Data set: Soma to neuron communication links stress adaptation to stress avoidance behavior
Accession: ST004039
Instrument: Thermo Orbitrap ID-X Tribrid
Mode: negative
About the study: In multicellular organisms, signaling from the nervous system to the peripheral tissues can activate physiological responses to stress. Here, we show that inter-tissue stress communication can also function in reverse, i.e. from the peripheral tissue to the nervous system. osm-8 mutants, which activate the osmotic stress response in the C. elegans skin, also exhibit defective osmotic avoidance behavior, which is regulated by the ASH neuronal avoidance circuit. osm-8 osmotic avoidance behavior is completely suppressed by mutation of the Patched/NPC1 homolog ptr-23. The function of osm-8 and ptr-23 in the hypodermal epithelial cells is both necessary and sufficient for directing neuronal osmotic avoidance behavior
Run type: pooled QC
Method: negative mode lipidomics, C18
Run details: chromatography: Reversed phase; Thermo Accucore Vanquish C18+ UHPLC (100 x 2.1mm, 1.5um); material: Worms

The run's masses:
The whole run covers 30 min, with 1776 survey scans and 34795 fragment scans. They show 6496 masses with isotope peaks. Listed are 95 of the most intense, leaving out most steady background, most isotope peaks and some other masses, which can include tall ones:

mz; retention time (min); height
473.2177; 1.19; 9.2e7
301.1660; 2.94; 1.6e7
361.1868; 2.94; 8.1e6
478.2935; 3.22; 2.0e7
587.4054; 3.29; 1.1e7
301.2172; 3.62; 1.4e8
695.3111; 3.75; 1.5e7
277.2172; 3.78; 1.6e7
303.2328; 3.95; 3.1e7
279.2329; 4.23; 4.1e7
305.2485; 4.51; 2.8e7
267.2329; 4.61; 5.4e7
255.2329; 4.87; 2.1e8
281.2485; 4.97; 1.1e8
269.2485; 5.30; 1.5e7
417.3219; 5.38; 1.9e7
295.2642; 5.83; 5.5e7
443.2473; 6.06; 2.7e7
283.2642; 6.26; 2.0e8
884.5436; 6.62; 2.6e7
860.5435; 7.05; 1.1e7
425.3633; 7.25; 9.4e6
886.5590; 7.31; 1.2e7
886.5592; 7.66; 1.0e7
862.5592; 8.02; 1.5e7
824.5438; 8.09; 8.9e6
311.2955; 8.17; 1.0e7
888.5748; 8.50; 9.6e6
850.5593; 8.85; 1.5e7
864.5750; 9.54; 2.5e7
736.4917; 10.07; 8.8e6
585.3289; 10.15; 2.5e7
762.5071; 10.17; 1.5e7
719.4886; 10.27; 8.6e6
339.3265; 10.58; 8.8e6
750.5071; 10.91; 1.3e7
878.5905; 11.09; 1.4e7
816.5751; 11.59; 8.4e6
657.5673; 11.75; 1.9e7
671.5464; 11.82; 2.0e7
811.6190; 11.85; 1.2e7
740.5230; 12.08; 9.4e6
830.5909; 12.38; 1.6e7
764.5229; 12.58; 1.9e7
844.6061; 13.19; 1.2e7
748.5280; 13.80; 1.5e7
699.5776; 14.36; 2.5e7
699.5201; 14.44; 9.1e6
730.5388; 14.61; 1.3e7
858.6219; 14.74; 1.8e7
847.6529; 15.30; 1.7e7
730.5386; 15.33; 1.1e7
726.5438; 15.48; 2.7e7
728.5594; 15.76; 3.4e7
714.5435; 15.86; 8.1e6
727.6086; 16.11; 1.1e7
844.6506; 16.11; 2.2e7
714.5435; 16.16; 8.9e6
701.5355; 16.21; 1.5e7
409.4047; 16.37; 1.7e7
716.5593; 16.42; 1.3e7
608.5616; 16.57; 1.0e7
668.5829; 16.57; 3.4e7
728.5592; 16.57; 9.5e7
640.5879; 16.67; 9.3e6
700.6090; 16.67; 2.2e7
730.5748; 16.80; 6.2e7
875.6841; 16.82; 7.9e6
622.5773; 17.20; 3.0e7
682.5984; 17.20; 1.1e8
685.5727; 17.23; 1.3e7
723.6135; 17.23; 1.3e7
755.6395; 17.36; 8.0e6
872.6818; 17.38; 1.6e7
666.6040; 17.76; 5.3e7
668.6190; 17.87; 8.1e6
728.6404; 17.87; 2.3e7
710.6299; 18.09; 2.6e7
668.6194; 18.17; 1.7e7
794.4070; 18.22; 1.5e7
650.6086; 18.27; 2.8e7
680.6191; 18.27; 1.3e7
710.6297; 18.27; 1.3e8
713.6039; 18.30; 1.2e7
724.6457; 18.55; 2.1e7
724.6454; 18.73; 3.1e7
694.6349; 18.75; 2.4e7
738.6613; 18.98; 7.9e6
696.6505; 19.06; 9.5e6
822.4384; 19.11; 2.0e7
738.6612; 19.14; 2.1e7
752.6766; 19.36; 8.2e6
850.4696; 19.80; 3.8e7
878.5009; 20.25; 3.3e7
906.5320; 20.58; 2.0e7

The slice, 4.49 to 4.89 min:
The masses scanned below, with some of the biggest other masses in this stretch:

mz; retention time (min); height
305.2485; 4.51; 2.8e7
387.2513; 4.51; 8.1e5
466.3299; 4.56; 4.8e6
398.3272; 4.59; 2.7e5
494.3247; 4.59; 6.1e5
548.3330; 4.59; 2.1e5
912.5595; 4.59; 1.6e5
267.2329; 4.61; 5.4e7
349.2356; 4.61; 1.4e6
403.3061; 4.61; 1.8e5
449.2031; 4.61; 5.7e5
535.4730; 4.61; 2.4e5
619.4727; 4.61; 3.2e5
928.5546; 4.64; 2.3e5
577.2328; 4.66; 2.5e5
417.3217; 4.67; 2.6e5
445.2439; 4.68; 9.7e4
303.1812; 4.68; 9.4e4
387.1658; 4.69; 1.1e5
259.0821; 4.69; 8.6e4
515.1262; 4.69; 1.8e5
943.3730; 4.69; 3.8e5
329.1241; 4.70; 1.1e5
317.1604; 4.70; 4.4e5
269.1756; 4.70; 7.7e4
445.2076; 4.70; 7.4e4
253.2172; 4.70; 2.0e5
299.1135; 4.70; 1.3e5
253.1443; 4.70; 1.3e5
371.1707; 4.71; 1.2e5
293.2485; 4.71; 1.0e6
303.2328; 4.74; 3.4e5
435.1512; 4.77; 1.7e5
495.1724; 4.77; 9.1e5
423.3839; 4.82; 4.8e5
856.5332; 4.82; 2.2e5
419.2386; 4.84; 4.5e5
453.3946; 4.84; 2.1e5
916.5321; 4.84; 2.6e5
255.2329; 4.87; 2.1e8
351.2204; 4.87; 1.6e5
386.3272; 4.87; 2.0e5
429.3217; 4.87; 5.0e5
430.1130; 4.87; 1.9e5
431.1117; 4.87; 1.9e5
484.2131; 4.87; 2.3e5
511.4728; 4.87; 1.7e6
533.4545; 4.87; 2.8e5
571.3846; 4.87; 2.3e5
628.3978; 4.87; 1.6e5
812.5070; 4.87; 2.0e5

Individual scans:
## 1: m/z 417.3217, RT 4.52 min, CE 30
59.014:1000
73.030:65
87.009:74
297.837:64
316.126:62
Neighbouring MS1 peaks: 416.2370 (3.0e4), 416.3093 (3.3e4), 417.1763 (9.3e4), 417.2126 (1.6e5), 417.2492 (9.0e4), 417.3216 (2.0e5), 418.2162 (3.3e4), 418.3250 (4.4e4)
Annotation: Composition C23H45O6-; not identified further.
Assigned peaks:
  m/z 59.014 C2H3O2-
  m/z 73.030 C3H5O2-
  m/z 87.009 C3H3O3-

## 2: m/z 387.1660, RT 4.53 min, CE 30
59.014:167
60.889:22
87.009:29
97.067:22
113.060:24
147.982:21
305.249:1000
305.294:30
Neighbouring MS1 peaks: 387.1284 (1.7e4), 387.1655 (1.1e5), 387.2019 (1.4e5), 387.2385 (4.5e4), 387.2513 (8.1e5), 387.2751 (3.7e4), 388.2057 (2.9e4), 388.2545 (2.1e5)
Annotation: Ion formula probably C18H27O9-. A better scan would help confirm this. Some main peaks are unassigned, so the spectrum may be mixed. The spectrum may be mixed.

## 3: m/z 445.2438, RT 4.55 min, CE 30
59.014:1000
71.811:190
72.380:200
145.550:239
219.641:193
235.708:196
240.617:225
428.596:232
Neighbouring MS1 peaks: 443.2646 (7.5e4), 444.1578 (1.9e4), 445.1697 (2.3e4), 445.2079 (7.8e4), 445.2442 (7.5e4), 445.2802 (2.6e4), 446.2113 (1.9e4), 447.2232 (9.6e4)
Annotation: Ion formula probably C22H37O9-. A better scan would help confirm this. Some main peaks are unassigned, so the spectrum may be mixed. The spectrum may be mixed.

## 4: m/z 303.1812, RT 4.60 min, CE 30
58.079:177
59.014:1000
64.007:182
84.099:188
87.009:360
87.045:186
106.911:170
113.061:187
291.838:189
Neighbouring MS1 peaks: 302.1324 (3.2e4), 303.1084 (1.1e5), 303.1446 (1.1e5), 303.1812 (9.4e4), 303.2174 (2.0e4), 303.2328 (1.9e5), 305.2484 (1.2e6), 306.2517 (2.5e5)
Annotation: Ion formula probably C15H27O6-. The spectrum may be mixed.
Assigned peaks:
  m/z 59.014 C2H3O2-
  m/z 87.009 C3H3O3-
  m/z 87.045 C4H7O2-
  m/z 113.061 C6H9O2-

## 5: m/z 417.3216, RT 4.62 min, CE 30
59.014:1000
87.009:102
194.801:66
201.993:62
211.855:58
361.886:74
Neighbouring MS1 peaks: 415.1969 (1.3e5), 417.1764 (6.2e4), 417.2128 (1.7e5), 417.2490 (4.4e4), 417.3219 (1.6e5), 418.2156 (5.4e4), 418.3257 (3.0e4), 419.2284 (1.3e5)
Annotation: Ion formula probably C23H45O6-. The spectrum may be mixed.
Assigned peaks:
  m/z 59.014 C2H3O2-
  m/z 87.009 C3H3O3-

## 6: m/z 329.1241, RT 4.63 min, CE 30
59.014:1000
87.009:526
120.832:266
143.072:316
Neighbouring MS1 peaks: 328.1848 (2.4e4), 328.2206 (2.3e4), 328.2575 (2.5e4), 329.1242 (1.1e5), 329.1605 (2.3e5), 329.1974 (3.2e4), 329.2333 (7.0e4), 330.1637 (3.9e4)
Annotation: Ion formula probably C15H21O8-. A better scan would help confirm this. The spectrum may be mixed.
Assigned peaks:
  m/z 59.014 C2H3O2-
  m/z 87.009 C3H3O3-
  m/z 143.072 C7H11O3-

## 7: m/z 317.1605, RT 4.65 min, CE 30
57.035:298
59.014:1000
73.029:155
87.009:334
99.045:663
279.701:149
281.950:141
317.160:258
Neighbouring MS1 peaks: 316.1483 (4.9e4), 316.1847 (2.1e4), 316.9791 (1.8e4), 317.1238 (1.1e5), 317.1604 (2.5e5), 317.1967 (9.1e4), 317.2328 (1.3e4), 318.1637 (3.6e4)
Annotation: Composition C15H25O7-; not identified further.
Assigned peaks:
  m/z 57.035 C3H5O-
  m/z 59.014 C2H3O2-
  m/z 73.029 C3H5O2-
  m/z 87.009 C3H3O3-
  m/z 99.045 C5H7O2-
  m/z 317.160 C15H25O7- precursor

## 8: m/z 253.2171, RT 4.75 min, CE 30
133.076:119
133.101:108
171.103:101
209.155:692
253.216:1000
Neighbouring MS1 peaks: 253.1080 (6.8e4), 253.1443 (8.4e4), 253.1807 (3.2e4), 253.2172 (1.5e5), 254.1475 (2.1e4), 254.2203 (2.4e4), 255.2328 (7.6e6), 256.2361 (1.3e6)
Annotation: C16H29O2-; most likely C16H30O2 as [M-H]-. No structure assigned. The spectrum may be mixed.
Assigned peaks:
  m/z 209.155 C13H21O2-
  m/z 253.216 C16H29O2- precursor

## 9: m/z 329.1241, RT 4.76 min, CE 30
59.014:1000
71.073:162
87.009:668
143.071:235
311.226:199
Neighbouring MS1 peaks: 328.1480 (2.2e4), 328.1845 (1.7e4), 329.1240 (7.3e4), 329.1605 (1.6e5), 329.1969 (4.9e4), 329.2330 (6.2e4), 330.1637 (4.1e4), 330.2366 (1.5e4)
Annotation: Ion formula probably C15H21O8-. A better scan would help confirm this. The spectrum may be mixed.
Assigned peaks:
  m/z 59.014 C2H3O2-
  m/z 87.009 C3H3O3-
  m/z 143.071 C7H11O3-

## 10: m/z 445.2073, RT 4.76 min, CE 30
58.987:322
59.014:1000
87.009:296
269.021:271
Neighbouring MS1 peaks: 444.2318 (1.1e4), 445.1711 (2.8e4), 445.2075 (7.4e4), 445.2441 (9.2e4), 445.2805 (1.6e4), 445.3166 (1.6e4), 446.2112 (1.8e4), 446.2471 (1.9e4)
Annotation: Ion formula probably C21H33O10-. A better scan would help confirm this. The spectrum may be mixed.
Assigned peaks:
  m/z 59.014 C2H3O2-
  m/z 87.009 C3H3O3-

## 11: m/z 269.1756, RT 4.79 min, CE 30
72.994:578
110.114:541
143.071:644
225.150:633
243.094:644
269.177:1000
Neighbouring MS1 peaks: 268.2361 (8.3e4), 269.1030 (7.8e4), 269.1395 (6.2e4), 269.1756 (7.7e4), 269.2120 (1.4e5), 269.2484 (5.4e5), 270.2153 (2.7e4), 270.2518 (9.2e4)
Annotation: Ion formula probably C15H25O4-. The spectrum may be mixed.
Assigned peaks:
  m/z 72.994 C2HO3-
  m/z 143.071 C7H11O3-
  m/z 225.150 C13H21O3-
  m/z 269.177 C15H25O4- precursor

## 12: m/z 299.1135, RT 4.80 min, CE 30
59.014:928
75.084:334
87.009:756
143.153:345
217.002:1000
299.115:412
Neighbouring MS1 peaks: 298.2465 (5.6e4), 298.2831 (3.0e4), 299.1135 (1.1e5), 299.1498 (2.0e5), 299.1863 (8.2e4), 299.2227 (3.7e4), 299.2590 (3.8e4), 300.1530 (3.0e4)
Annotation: Composition C14H19O7-; not identified further. A better scan would help confirm this. The spectrum may be mixed.
Assigned peaks:
  m/z 59.014 C2H3O2-
  m/z 87.009 C3H3O3-
  m/z 299.115 C14H19O7- precursor

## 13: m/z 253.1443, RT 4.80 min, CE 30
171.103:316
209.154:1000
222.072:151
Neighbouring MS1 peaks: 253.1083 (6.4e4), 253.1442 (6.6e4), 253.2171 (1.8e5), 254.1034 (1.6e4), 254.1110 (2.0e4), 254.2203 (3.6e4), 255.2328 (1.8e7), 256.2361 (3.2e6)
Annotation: C14H21O4-; most likely C14H22O4 as [M-H]-. No structure assigned. The spectrum may be mixed.
Assigned peaks:
  m/z 171.103 C9H15O3-
  m/z 209.154 C13H21O2-
Chance of each structure for C14H22O4 [M-H]-:
  C=C1C(=O)OC(CCCCCCCC)C1C(=O)O (26%)
  4-methyl-2-octyl-5-oxo-2H-furan-3-carboxylic acid, CCCCCCCCC1OC(=O)C(C)=C1C(=O)O (5%)
  none of these (69%)

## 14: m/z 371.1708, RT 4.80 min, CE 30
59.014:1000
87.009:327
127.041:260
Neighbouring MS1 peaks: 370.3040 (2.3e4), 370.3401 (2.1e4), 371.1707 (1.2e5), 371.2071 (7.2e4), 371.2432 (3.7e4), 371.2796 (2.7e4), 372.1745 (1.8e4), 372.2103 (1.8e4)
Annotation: Ion formula probably C18H27O8-. The spectrum may be mixed.
Assigned peaks:
  m/z 59.014 C2H3O2-
  m/z 87.009 C3H3O3-

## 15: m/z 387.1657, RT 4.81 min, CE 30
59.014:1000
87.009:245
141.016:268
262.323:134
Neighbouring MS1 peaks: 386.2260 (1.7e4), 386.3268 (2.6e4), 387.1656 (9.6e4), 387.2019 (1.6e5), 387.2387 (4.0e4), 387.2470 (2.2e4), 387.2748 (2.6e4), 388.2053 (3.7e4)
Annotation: Ion formula probably C18H27O9-. A better scan would help confirm this. The spectrum may be mixed.
Assigned peaks:
  m/z 59.014 C2H3O2-
  m/z 87.009 C3H3O3-

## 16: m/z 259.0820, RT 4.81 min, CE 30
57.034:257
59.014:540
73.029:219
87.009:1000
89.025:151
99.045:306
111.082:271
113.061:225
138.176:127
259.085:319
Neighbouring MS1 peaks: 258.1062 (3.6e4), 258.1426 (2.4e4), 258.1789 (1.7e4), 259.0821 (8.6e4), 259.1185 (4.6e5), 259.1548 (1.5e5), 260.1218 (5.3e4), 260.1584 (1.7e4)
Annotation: Composition C11H15O7-; not identified further.
Assigned peaks:
  m/z 57.034 C3H5O-
  m/z 59.014 C2H3O2-
  m/z 73.029 C3H5O2-
  m/z 87.009 C3H3O3-
  m/z 89.025 C3H5O3-
  m/z 99.045 C5H7O2-
  m/z 111.082 C7H11O-
  m/z 113.061 C6H9O2-
  m/z 259.085 C11H15O7- precursor

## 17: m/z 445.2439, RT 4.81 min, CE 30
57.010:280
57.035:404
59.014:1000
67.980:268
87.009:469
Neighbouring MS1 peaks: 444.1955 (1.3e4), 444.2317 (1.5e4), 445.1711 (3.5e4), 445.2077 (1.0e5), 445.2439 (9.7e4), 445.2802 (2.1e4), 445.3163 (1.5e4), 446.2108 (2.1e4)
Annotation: Ion formula probably C22H37O9-. The spectrum may be mixed.
Assigned peaks:
  m/z 57.035 C3H5O-
  m/z 59.014 C2H3O2-
  m/z 87.009 C3H3O3-

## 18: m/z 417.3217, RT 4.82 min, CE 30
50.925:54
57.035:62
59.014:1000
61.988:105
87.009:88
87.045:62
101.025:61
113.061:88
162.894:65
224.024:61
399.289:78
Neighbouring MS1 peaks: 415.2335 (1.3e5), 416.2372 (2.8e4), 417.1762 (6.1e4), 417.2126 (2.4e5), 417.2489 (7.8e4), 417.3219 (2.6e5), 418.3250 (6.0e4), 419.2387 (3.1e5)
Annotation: Composition C23H45O6-; not identified further.
Assigned peaks:
  m/z 57.035 C3H5O-
  m/z 59.014 C2H3O2-
  m/z 87.009 C3H3O3-
  m/z 87.045 C4H7O2-
  m/z 101.025 C4H5O3-
  m/z 113.061 C6H9O2-

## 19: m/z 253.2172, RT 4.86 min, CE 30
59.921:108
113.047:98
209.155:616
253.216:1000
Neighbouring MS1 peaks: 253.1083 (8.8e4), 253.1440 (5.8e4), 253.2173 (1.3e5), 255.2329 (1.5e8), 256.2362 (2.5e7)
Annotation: C16H29O2-; most likely C16H30O2 as [M-H]-. No structure assigned. The spectrum may be mixed.
Assigned peaks:
  m/z 209.155 C13H21O2-
  m/z 253.216 C16H29O2- precursor

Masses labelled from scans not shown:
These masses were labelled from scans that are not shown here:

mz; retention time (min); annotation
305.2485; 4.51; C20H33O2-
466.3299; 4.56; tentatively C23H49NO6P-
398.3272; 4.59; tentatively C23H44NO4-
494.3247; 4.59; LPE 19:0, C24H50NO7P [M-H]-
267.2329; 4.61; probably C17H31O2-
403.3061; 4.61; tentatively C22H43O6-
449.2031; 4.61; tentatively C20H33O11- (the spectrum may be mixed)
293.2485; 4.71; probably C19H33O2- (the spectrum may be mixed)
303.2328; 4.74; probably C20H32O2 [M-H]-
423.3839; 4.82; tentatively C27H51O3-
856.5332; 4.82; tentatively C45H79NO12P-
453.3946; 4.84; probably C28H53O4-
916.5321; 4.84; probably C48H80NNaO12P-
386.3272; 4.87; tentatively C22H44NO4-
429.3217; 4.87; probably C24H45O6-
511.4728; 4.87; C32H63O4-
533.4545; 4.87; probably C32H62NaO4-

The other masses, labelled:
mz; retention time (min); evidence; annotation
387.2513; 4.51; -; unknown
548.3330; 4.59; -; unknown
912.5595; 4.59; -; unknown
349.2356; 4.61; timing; probably [M-H+CH3COONa]- of the molecule that gives 267.2329 (C17H32O2)
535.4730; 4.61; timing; probably [2M-H]- of the molecule that gives 267.2329 (C17H32O2)
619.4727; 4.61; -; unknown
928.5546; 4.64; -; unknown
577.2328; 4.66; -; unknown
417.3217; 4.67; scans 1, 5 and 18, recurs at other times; C23H45O6- (perhaps background, or a peak's tail)
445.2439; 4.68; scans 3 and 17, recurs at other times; tentatively C22H37O9- (the spectrum may be mixed) (perhaps background, or a peak's tail)
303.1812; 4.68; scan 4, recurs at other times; tentatively C15H27O6- (the spectrum may be mixed) (perhaps background, or a peak's tail)
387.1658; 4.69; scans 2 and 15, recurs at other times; tentatively C18H27O9- (the spectrum may be mixed) (perhaps background, or a peak's tail)
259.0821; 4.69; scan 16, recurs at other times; C11H15O7- (perhaps background, or a peak's tail)
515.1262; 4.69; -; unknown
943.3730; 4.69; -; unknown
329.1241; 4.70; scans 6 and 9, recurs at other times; tentatively C15H21O8- (the spectrum may be mixed) (perhaps background, or a peak's tail)
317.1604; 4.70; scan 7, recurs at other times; C15H25O7- (perhaps background, or a peak's tail)
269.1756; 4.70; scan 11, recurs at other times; tentatively C15H25O4- (the spectrum may be mixed) (perhaps background, or a peak's tail)
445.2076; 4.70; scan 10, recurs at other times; tentatively C21H33O10- (the spectrum may be mixed) (perhaps background, or a peak's tail)
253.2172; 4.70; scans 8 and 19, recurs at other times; probably C16H30O2 [M-H]- (the spectrum may be mixed) (perhaps background, or a peak's tail)
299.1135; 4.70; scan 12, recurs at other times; probably C14H19O7- (the spectrum may be mixed) (perhaps background, or a peak's tail)
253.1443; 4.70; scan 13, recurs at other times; probably C14H22O4 [M-H]- (the spectrum may be mixed) (perhaps background, or a peak's tail)
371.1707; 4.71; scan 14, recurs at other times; tentatively C18H27O8- (the spectrum may be mixed) (perhaps background, or a peak's tail)
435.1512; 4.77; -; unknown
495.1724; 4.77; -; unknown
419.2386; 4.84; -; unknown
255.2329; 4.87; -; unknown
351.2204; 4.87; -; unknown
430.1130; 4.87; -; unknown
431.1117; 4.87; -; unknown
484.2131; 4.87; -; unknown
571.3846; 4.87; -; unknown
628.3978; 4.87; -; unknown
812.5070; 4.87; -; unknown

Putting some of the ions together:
- At 4.61 min, 3 masses probably come from one molecule, C17H32O2: 267.2329 [M-H]-, 349.2356 [M-H+CH3COONa]- and 535.4730 [2M-H]-.